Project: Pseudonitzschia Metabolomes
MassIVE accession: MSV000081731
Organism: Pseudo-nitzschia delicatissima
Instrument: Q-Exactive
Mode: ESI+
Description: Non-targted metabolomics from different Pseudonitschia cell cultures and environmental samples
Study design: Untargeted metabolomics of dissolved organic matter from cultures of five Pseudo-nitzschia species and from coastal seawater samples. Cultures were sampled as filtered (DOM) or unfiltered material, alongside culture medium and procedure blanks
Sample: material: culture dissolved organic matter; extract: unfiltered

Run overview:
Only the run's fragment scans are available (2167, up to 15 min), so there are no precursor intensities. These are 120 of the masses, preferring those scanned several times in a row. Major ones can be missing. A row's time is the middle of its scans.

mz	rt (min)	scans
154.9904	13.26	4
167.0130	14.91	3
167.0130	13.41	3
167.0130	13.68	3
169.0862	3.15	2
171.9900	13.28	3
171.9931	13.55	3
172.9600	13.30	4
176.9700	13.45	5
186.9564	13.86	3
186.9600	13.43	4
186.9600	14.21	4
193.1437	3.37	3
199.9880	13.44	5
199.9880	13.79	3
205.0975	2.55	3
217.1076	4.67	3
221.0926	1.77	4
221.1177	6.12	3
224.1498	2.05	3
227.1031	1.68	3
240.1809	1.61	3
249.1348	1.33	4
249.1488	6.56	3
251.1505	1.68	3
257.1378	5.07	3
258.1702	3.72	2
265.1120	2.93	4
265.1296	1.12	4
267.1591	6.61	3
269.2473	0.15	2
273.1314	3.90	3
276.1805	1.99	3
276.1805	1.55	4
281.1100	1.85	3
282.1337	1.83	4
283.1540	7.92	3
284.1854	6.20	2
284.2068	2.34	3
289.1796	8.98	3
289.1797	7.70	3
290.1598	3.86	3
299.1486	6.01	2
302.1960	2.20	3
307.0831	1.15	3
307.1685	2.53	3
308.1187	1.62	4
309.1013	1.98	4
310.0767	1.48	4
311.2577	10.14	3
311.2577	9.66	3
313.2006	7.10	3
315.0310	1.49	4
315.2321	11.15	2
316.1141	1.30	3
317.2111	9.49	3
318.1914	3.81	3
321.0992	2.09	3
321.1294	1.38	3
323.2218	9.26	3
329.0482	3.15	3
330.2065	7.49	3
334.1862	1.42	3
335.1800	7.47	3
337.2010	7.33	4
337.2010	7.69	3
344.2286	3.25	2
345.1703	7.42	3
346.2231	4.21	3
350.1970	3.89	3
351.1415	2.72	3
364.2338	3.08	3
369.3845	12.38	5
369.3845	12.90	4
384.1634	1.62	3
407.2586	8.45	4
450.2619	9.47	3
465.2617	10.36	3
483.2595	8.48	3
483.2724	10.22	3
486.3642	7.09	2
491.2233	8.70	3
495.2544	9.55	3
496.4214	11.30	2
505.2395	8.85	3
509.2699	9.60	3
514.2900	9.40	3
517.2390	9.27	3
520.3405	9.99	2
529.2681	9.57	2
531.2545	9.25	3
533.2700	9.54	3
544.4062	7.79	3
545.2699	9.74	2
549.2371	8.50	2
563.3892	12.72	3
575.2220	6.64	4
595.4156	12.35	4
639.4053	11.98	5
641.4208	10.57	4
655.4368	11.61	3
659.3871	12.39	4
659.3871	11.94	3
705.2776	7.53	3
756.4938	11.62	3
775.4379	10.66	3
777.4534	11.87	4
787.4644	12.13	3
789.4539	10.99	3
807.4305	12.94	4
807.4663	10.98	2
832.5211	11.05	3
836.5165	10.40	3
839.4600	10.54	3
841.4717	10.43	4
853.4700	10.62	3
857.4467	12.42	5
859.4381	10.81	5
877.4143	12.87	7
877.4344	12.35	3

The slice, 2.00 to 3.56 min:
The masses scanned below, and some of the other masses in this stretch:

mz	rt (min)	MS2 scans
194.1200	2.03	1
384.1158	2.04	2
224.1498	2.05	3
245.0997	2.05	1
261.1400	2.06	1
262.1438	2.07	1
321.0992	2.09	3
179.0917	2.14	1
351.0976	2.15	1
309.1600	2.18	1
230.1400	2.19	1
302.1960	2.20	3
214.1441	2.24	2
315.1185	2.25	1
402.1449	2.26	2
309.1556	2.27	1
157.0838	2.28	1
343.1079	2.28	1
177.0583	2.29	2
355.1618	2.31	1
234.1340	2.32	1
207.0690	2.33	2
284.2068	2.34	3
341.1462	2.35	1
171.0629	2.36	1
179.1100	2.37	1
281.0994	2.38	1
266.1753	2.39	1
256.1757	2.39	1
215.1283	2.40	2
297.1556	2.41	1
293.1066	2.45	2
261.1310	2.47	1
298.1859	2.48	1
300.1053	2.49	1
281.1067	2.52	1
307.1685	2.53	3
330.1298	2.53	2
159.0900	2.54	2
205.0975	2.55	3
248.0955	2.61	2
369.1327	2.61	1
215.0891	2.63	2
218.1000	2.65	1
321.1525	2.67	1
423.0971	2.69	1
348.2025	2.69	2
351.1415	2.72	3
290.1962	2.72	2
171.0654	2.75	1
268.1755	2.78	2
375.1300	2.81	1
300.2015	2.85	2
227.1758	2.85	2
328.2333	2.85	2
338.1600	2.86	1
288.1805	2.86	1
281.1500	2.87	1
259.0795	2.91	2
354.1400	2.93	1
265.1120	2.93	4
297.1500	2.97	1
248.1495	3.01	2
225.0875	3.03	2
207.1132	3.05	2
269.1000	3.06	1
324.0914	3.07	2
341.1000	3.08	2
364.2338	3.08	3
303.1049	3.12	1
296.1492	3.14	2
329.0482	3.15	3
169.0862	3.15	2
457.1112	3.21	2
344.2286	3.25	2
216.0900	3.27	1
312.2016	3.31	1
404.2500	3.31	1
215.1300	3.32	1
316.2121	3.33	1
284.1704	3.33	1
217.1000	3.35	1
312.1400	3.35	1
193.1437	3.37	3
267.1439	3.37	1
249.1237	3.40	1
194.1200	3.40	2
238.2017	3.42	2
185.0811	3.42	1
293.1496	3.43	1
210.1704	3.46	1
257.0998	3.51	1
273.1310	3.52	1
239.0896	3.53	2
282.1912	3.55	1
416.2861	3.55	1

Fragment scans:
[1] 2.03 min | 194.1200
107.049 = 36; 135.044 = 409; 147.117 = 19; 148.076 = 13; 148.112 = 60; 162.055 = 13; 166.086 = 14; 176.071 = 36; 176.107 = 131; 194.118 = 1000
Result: C11H16NO2+; most likely C11H15NO2 as [M+H]+. No structure assigned.
Assigned peaks:
  194.118: precursor
  176.107: C11H14NO+ (H2O lost)
  148.112: C10H14N+ (CH2O2 lost)
  135.044: C8H7O2+ (C3H9N lost)
  107.049: C7H7O+ (C4H9NO lost)

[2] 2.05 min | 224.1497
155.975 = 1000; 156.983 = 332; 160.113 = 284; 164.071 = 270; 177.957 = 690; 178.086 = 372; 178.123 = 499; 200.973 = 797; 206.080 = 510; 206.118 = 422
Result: Tentative composition C9H22NO5+. This ion alone may not settle the call.

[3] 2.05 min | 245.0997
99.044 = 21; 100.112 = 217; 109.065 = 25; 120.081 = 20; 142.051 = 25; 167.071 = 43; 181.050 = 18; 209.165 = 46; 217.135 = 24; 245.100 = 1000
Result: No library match. No formula scored well. Small ions: 120.081 C8H10N+, 109.065 C7H9O+.

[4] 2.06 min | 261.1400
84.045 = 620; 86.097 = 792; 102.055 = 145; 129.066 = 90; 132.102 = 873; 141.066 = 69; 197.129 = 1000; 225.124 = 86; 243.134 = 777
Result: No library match. No formula scored well. Small ions: 141.066 C6H9N2O2+, 132.102 C6H14NO2+, 129.066 C5H9N2O2+, 102.055 C4H8NO2+, 86.097 C5H12N+, 84.045 C4H6NO+. Often a marker: 86.097 (leucine or isoleucine immonium), 84.045 (glutamate or glutamine fragment); isomers are possible.

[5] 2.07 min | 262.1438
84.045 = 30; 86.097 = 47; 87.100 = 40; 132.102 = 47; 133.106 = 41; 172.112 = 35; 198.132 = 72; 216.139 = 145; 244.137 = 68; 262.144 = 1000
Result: [M+H]+ of C15H19NO3; a weak lead is Ximoprofen, CC(C(=O)O)c1ccc(C2CCCC(=NO)C2)cc1 or something close to it.
Assigned peaks:
  262.144: precursor
  216.139: C14H18NO+ (CH2O2 lost)
  172.112: C12H14N+ (C3H6O3 lost)
  132.102: C6H14NO2+
  86.097: C5H12N+
  84.045: C4H6NO+
Candidates for C15H19NO3 [M+H]+, with the chance of each:
  Ximoprofen, CC(C(=O)O)c1ccc(C2CCCC(=NO)C2)cc1 (0.43)
  CC(C)CC(NC(=O)C1Cc2ccccc21)C(=O)O (0.05)
  something else (0.52)

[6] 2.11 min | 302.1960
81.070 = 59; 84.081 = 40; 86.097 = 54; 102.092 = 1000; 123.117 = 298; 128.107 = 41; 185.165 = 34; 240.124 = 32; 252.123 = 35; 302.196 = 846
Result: Tentatively CC1(C)CC(OC(=O)CCC(=O)O)CC(C)(C)N1CCO (C15H27NO5, [M+H]+).
Assigned peaks:
  302.196: precursor
  128.107: C7H14NO+
  123.117: C9H15+
  102.092: C5H12NO+
  86.097: C5H12N+
  84.081: C5H10N+
  81.070: C6H9+
Candidates for C15H27NO5 [M+H]+, with the chance of each:
  CC1(C)CC(OC(=O)CCC(=O)O)CC(C)(C)N1CCO (0.54)
  CC1(C)CC(O)CC(C)(C)N1CCOC(=O)CCC(=O)O (0.07)
  CCON1C(C)(C)CC(OC(=O)CCC(=O)O)CC1(C)C (0.03)
  something else (0.36)

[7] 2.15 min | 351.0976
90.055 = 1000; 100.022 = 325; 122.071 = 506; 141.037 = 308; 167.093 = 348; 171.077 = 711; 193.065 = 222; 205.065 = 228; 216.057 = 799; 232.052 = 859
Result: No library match. Formula candidates: C11H19N4O7S+, score 0.14. Small ions: 171.077 C7H11N2O3+, 167.093 C7H11N4O+, 122.071 C6H8N3+, 90.055 C3H8NO2+.

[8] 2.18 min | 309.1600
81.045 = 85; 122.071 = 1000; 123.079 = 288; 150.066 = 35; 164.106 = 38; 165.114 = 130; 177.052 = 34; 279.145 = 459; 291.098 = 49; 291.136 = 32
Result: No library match. No formula scored well. Small ions: 165.114 C8H13N4+, 122.071 C6H8N3+, 81.045 C4H5N2+.

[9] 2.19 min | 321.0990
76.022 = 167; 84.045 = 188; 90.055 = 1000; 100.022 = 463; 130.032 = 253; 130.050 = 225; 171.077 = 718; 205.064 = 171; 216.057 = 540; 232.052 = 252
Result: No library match. No formula scored well. Small ions: 130.050 C5H8NO3+, 90.055 C3H8NO2+, 84.045 C4H6NO+. Often a marker: 84.045 (glutamate or glutamine fragment); isomers are possible.

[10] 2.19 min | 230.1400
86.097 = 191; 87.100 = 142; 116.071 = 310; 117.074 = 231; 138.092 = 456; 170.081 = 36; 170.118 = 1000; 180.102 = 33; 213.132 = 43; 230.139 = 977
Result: C11H20NO4+; most likely C11H19NO4 as [M+H]+. No structure assigned.
Assigned peaks:
  230.139: precursor
  170.118: C9H16NO2+ (C2H4O2 lost)
  138.092: C8H12NO+ (C3H8O3 lost)
  116.071: C5H10NO2+
  86.097: C5H12N+

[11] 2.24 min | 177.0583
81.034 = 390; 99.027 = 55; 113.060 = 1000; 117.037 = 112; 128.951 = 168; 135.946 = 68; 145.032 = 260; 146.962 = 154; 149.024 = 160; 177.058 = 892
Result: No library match. Formula candidates: C7H13O3S+, score 0.87. If C7H13O3S+: fragments: 145.032 C6H9O2S+, 117.037 C5H9OS+, 113.060 C6H9O2+, 99.027 C5H7S+, 81.034 C5H5O+. Precursor loses CH4O to 145.032, C2H4O2 to 117.037.

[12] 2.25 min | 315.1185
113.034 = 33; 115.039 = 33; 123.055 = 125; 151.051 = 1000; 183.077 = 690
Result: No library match. Formula candidates: C13H19N2O7+, score 0.78. The first would be C13H18N2O7 as [M+H]+. If C13H19N2O7+: peaks explained: 183.077 C8H11N2O3+, 151.051 C7H7N2O2+, 123.055 C6H7N2O+. Precursor loses C5H8O4 to 183.077.

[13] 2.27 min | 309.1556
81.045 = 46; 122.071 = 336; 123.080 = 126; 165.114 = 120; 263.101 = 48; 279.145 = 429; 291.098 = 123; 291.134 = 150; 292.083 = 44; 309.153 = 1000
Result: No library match. No formula scored well. Precursor loses CH2O to 279.145. Small ions: 165.114 C8H13N4+, 122.071 C6H8N3+, 81.045 C4H5N2+.

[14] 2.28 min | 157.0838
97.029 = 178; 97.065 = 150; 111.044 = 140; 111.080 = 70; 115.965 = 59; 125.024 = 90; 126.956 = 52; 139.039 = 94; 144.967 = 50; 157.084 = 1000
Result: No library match. No formula scored well. Small ions: 111.044 C6H7O2+, 97.029 C5H5O2+.

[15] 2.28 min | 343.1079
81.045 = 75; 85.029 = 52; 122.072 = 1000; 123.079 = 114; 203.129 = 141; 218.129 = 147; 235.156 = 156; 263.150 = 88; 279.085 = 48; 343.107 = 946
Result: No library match. Formula candidates: C13H19N4O5S+, score 0.12. Small ions: 122.072 C6H8N3+, 85.029 C4H5O2+, 81.045 C4H5N2+.

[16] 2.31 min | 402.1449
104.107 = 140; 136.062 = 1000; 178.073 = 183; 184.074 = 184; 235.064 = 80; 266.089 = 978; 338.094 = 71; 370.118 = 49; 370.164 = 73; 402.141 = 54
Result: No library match. Formula candidates: C15H24N5O6S+, score 0.20. Small ions: 136.062 C5H6N5+, 104.107 C5H14NO+. Often a marker: 136.062 (protonated adenine); isomers are possible.

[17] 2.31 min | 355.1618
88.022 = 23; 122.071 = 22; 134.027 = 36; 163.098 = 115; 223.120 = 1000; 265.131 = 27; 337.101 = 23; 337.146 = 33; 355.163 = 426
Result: Tentative composition C15H23N4O6+.
Assigned peaks:
  355.163: precursor
  223.120: C10H15N4O2+
  163.098: C8H11N4+

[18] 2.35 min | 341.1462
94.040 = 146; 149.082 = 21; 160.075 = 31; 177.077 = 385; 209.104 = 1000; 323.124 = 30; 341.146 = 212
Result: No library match. Formula candidates: C14H21N4O6+, score 0.73. The first would be C14H20N4O6 as [M+H]+. If C14H21N4O6+: assigned product ions: 209.104 C9H13N4O2+, 177.077 C8H9N4O+, 94.040 C4H4N3+. Precursor loses C5H8O4 to 209.104.

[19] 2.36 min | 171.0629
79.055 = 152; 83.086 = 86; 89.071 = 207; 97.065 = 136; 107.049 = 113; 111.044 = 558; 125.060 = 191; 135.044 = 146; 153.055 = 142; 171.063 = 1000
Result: C6H12NaO4+; most likely C6H12O4 as [M+Na]+. No structure assigned.

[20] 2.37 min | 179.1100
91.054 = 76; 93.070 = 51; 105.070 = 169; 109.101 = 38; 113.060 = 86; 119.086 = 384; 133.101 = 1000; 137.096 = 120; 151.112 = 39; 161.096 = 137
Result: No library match. No formula scored well.

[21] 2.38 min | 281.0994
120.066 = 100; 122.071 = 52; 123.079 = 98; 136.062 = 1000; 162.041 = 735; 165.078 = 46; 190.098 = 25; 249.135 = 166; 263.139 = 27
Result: Tentatively 3-hydroxy-2-(7H-purin-6-ylcarbamoylamino)butanoic acid, CC(O)C(NC(=O)Nc1ncnc2nc[nH]c12)C(=O)O (C10H12N6O4, [M+H]+).
Assigned peaks:
  165.078: C7H9N4O+
  162.041: C6H4N5O+
  136.062: C5H6N5+
  122.071: C6H8N3+
  120.066: C4H10NO3+
Candidates for C10H12N6O4 [M+H]+, with the chance of each:
  3-hydroxy-2-(7H-purin-6-ylcarbamoylamino)butanoic acid, CC(O)C(NC(=O)Nc1ncnc2nc[nH]c12)C(=O)O (0.65)
  something else (0.35)

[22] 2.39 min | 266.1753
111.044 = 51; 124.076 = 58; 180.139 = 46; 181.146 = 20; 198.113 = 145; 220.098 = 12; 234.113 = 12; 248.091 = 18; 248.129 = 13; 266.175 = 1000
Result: Tentative composition C15H24NO3+.
Assigned peaks:
  266.175: precursor
  198.113: C10H16NO3+ (C5H8 lost)
  180.139: C11H18NO+ (C4H6O2 lost)
  124.076: C7H10NO+
  111.044: C6H7O2+

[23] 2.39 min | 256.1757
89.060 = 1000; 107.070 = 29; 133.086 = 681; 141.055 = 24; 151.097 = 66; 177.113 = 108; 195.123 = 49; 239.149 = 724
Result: C10H22O6, seen as [M+NH4]+; assigned to pentaethylene glycol, OCCOCCOCCOCCOCCO.
Assigned peaks:
  239.149: C10H23O6+ (NH3 lost)
  195.123: C8H19O5+ (*OCCOCCOCCOCCO)
  177.113: C8H17O4+ (*CCOCCOCCOCCO)
  151.097: C6H15O4+ (*OCCOCCOCCO)
  133.086: C6H13O3+ (*CCOCCOCCO)
  89.060: C4H9O2+ (*CCOCCO)
Candidates for C10H22O6 [M+NH4]+, with the chance of each:
  pentaethylene glycol, OCCOCCOCCOCCOCCO (0.91)
  something else (0.09)

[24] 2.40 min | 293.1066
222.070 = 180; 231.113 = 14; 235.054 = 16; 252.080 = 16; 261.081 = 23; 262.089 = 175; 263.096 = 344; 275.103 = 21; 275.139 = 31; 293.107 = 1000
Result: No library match. Formula candidates: C13H17N4O2S+, score 0.80. The first would be C13H16N4O2S as [M+H]+. If C13H17N4O2S+: peaks explained: 263.096 C12H15N4OS+, 261.081 C12H13N4OS+, 252.080 C11H14N3O2S+, 235.054 C11H11N2O2S+, 231.113 C13H15N2O2+, 222.070 C10H12N3OS+. Precursor loses CH2O to 263.096.

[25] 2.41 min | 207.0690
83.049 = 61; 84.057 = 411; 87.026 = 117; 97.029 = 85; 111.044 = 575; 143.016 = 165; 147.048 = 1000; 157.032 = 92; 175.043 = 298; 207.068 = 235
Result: C8H15O4S+; most likely C8H14O4S as [M+H]+. No structure assigned.
Assigned peaks:
  207.068: precursor
  175.043: C7H11O3S+ (CH4O lost)
  157.032: C7H9O2S+
  147.048: C6H11O2S+ (C2H4O2 lost)
  143.016: C6H7O2S+
  111.044: C6H7O2+
  97.029: C5H5O2+
  87.026: C4H7S+
  83.049: C5H7O+

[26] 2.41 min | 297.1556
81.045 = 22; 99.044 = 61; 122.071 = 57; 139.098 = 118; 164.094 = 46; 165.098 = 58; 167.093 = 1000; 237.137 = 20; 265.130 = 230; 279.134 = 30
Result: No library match. Formula candidates: C13H21N4O4+, score 0.44. Precursor loses CH4O to 265.130. Small ions: 167.093 C7H11N4O+, 139.098 C6H11N4+, 122.071 C6H8N3+, 99.044 C5H7O2+.

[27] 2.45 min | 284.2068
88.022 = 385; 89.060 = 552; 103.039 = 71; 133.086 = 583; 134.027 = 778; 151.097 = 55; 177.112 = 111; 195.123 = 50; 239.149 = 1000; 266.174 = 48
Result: Tentatively 3,6,9,12,15-Pentaoxaheptadecan-1-ol, CCOCCOCCOCCOCCOCCO (C12H26O6, [M+NH4]+).
Assigned peaks:
  239.149: C10H23O6+ (C2H7N lost)
  195.123: C8H19O5+ (C4H11NO lost)
  151.097: C6H15O4+
  133.086: C6H13O3+
  103.039: C4H7O3+
  89.060: C4H9O2+
Candidates for C12H26O6 [M+NH4]+, with the chance of each:
  3,6,9,12,15-Pentaoxaheptadecan-1-ol, CCOCCOCCOCCOCCOCCO (0.51)
  something else (0.49)

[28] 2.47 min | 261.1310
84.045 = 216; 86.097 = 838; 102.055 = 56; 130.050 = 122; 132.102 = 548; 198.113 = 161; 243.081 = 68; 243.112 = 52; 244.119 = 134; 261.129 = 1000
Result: Appears at about the same time as scan 23, and together they fit one molecule, C10H22O6, as [M+NH4]+ there and [M+Na]+ here. Without that clue: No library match. No formula scored well. Small ions: 132.102 C6H14NO2+, 102.055 C4H8NO2+, 86.097 C5H12N+, 84.045 C4H6NO+. Often a marker: 86.097 (leucine or isoleucine immonium), 84.045 (glutamate or glutamine fragment); isomers are possible.

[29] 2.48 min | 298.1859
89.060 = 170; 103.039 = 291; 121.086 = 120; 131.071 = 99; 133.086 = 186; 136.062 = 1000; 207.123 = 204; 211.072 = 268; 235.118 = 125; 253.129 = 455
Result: C12H28NO7+; most likely C12H24O7 as [M+NH4]+. No structure assigned. A better scan would help confirm this.
Assigned peaks:
  253.129: C10H21O7+ (C2H7N lost)
  235.118: C10H19O6+
  207.123: C9H19O5+ (C3H9NO2 lost)
  133.086: C6H13O3+
  131.071: C6H11O3+
  121.086: C5H13O3+
  103.039: C4H7O3+
  89.060: C4H9O2+
Candidates for C12H24O7 [M+NH4]+, with the chance of each:
  CCOC(=O)COCCOCCOCCOCCO (0.21)
  something else (0.79)

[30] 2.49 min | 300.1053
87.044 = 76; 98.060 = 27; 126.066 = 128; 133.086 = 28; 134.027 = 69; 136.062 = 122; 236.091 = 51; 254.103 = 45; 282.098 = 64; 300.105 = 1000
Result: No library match. No formula scored well. Small ions: 136.062 C5H6N5+, 133.086 C6H13O3+, 126.066 C5H8N3O+, 98.060 C5H8NO+, 87.044 C4H7O2+. Often a marker: 136.062 (protonated adenine), 133.086 (polyethylene glycol unit); isomers are possible.

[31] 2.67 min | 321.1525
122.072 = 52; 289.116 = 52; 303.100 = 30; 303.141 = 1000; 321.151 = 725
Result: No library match. Formula candidates: C12H26NaO8+, score 0.39; C18H25O3S+, score 0.23. Precursor loses H2O to 303.141. Small ions: 122.072 C6H8N3+.

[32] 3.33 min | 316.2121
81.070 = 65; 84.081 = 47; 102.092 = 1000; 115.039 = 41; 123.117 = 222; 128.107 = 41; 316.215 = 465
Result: C16H30NO5+; most likely C16H29NO5 as [M+H]+. No structure assigned.
Assigned peaks:
  316.215: precursor
  128.107: C7H14NO+
  123.117: C9H15+
  115.039: C5H7O3+
  102.092: C5H12NO+
  84.081: C5H10N+
  81.070: C6H9+
Candidates for C16H29NO5 [M+H]+, with the chance of each:
  COC(=O)CCC(=O)OCCN1C(C)(C)CC(O)CC1(C)C (0.11)
  CC1(C)CC(OC(=O)CCCC(=O)O)CC(C)(C)N1CCO (in silico) (0.03)
  COC(=O)CCC(=O)OC1CC(C)(C)N(CCO)C(C)(C)C1 (in silico) (0.03)
  something else (0.83)

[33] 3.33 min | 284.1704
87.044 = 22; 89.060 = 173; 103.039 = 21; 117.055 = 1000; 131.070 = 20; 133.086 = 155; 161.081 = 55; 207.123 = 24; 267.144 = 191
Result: Tentatively COC(=O)COCCOCCOCCOCCO (C11H22O7, [M+NH4]+). Class: Carboxylic acids and derivatives.
Assigned peaks:
  267.144: C11H23O7+ (NH3 lost)
  133.086: C6H13O3+
  117.055: C5H9O3+
  89.060: C4H9O2+
Candidates for C11H22O7 [M+NH4]+, with the chance of each:
  COC(=O)COCCOCCOCCOCCO (0.69)
  something else (0.31)

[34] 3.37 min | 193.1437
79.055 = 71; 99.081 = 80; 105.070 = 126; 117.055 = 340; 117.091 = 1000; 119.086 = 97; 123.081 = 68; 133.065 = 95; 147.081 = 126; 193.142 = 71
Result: C9H21O4+; most likely C9H20O4 as [M+H]+. No structure assigned.
Assigned peaks:
  193.142: precursor
  123.081: C8H11O+
  117.091: C6H13O2+ (C3H8O2 lost)
  105.070: C8H9+
  99.081: C6H11O+
  79.055: C6H7+

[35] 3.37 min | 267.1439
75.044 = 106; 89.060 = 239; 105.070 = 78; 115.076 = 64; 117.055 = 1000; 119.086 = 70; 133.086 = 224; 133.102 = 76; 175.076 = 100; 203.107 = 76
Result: Appears at about the same time as scan 33, and the two masses fit one molecule, C11H22O7, as [M+NH4]+ there and [M+H]+ here. That would make the ion C11H23O7+.
Assigned peaks:
  133.102: C10H13+
  133.086: C6H13O3+
  119.086: C9H11+
  117.055: C5H9O3+
  115.076: C6H11O2+
  105.070: C8H9+
  89.060: C4H9O2+
  75.044: C3H7O2+

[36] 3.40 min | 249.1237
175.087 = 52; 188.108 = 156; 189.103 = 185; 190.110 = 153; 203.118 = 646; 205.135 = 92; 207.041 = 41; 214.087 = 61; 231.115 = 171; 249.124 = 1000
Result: Ion formula C13H17N2O3+; adduct and structure open.
Assigned peaks:
  249.124: precursor
  214.087: C13H12NO2+ (H2O + NH3 lost)
  205.135: C12H17N2O+ (CO2 lost)
  203.118: C12H15N2O+ (CH2O2 lost)
  190.110: C11H14N2O+•
  189.103: C11H13N2O+ (C2H4O2 lost)
  188.108: C12H14NO+ (CH3NO2 lost)
  175.087: C10H11N2O+ (C3H6O2 lost)

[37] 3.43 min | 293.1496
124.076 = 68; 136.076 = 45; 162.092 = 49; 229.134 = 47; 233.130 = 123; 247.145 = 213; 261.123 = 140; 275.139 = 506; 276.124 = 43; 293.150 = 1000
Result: Ion formula C15H21N2O4+; adduct and structure open.
Assigned peaks:
  293.150: precursor
  276.124: C15H18NO4+ (NH3 lost)
  275.139: C15H19N2O3+ (H2O lost)
  261.123: C14H17N2O3+ (CH4O lost)
  247.145: C14H19N2O2+ (CH2O2 lost)
  233.130: C13H17N2O2+ (C2H4O2 lost)
  229.134: C14H17N2O+ (CH2O2 + H2O lost)
  162.092: C10H12NO+
  136.076: C8H10NO+
  124.076: C7H10NO+

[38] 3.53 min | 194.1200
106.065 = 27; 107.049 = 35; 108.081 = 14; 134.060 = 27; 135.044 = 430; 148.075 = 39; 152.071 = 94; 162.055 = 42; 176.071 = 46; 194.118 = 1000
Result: C11H16NO2+; most likely C11H15NO2 as [M+H]+. No structure assigned.
Assigned peaks:
  194.118: precursor
  152.071: C8H10NO2+ (C3H6 lost)
  148.075: C9H10NO+ (C2H6O lost)
  135.044: C8H7O2+ (C3H9N lost)
  134.060: C8H8NO+ (C3H8O lost)
  107.049: C7H7O+ (C4H9NO lost)
  106.065: C7H8N+ (C4H8O2 lost)
Candidates for C11H15NO2 [M+H]+, with the chance of each:
  1,3-Benzodioxolylbutanamine, CCC(N)Cc1ccc2c(c1)OCO2 (0.04)
  CNC(C)Cc1cccc(C(=O)O)c1 (in silico) (0.03)
  2-phenyl-2-(propan-2-ylamino)acetic acid, CC(C)NC(C(=O)O)c1ccccc1 (0.03)
  something else (0.90)

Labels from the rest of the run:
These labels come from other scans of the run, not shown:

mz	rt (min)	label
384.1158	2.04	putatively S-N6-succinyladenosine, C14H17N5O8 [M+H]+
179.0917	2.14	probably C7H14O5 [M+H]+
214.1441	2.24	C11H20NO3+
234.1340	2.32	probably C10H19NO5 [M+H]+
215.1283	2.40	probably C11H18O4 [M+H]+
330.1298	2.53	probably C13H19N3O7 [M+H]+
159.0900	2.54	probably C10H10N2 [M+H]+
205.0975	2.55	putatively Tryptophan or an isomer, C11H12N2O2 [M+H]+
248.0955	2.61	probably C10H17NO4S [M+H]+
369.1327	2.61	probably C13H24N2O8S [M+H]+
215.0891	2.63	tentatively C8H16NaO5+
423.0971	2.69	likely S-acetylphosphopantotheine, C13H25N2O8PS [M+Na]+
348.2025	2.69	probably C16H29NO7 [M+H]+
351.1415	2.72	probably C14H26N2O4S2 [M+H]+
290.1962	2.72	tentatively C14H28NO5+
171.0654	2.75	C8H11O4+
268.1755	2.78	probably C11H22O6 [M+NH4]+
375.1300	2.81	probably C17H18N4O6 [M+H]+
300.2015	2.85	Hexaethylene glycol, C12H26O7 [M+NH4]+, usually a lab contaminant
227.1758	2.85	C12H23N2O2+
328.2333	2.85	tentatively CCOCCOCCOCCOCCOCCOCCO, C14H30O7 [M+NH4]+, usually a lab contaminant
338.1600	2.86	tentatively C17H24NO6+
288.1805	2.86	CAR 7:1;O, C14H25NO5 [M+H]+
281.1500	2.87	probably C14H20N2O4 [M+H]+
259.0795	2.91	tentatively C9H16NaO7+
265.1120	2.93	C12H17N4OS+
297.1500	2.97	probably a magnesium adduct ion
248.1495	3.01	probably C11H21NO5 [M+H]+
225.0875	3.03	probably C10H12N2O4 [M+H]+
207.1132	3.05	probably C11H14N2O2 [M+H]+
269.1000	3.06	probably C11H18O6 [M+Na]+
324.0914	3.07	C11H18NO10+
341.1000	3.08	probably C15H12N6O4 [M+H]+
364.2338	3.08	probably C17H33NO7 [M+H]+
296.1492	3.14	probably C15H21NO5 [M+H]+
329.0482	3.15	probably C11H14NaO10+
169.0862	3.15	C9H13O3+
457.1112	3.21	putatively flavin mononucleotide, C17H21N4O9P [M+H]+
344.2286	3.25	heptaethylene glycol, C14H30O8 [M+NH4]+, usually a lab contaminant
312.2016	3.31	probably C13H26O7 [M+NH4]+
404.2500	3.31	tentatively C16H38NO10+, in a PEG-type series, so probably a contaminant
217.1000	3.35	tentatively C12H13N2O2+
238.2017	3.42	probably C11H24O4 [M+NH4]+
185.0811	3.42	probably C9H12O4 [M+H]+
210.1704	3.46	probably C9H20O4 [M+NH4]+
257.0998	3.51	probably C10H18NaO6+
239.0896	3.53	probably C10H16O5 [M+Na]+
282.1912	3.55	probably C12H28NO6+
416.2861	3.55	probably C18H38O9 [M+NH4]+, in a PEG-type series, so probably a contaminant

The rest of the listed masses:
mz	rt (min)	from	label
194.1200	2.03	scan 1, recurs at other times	probably C11H15NO2 [M+H]+ (perhaps background, or a peak's tail)
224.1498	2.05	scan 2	tentatively C9H22NO5+
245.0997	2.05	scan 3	unassigned
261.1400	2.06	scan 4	unassigned
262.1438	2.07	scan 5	tentatively Ximoprofen or an isomer, C15H19NO3 [M+H]+
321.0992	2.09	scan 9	unassigned
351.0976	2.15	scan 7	unassigned
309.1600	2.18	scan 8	unassigned
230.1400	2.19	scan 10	probably C11H19NO4 [M+H]+
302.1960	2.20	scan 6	tentatively CC1(C)CC(OC(=O)CCC(=O)O)CC(C)(C)N1CCO, C15H27NO5 [M+H]+, usually a lab contaminant
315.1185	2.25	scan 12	unassigned
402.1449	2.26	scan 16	unassigned
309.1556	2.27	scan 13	unassigned
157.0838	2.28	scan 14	unassigned
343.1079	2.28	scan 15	unassigned
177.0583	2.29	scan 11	unassigned
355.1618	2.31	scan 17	tentatively C15H23N4O6+
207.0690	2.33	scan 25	probably C8H14O4S [M+H]+
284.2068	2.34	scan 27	tentatively 3,6,9,12,15-Pentaoxaheptadecan-1-ol, C12H26O6 [M+NH4]+, usually a lab contaminant
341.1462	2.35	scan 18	unassigned
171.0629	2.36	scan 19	probably C6H12O4 [M+Na]+
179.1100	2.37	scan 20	unassigned
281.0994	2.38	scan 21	tentatively 3-hydroxy-2-(7H-purin-6-ylcarbamoylamino)butanoic acid, C10H12N6O4 [M+H]+
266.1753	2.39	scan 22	tentatively C15H24NO3+
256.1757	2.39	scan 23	pentaethylene glycol, C10H22O6 [M+NH4]+, usually a lab contaminant
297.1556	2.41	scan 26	unassigned
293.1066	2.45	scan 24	unassigned
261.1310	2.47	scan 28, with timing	probably [M+Na]+ of the molecule that gives 256.1757 (pentaethylene glycol), usually a lab contaminant
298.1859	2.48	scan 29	probably C12H24O7 [M+NH4]+
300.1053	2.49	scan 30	unassigned
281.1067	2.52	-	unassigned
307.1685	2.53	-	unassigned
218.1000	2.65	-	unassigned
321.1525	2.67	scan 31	unassigned
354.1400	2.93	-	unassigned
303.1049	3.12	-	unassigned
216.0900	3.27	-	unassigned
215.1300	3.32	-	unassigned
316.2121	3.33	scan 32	probably C16H29NO5 [M+H]+
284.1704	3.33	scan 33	tentatively COC(=O)COCCOCCOCCOCCO, C11H22O7 [M+NH4]+, usually a lab contaminant
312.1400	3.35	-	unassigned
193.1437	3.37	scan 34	probably C9H20O4 [M+H]+
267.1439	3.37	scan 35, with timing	probably [M+H]+ of the molecule that gives 284.1704 (tentatively COC(=O)COCCOCCOCCOCCO), usually a lab contaminant
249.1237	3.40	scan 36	C13H17N2O3+
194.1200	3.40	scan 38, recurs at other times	probably C11H15NO2 [M+H]+ (perhaps background, or a peak's tail)
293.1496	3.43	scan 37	C15H21N2O4+
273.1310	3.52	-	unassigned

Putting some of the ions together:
- At 2.39 min, 2 masses probably come from one molecule, pentaethylene glycol (C10H22O6), usually a lab contaminant: 256.1757 [M+NH4]+ and 261.1310 [M+Na]+.
- At 3.33 min, 2 masses probably come from one molecule, tentatively COC(=O)COCCOCCOCCOCCO (C11H22O7), usually a lab contaminant: 284.1704 [M+NH4]+ and 267.1439 [M+H]+.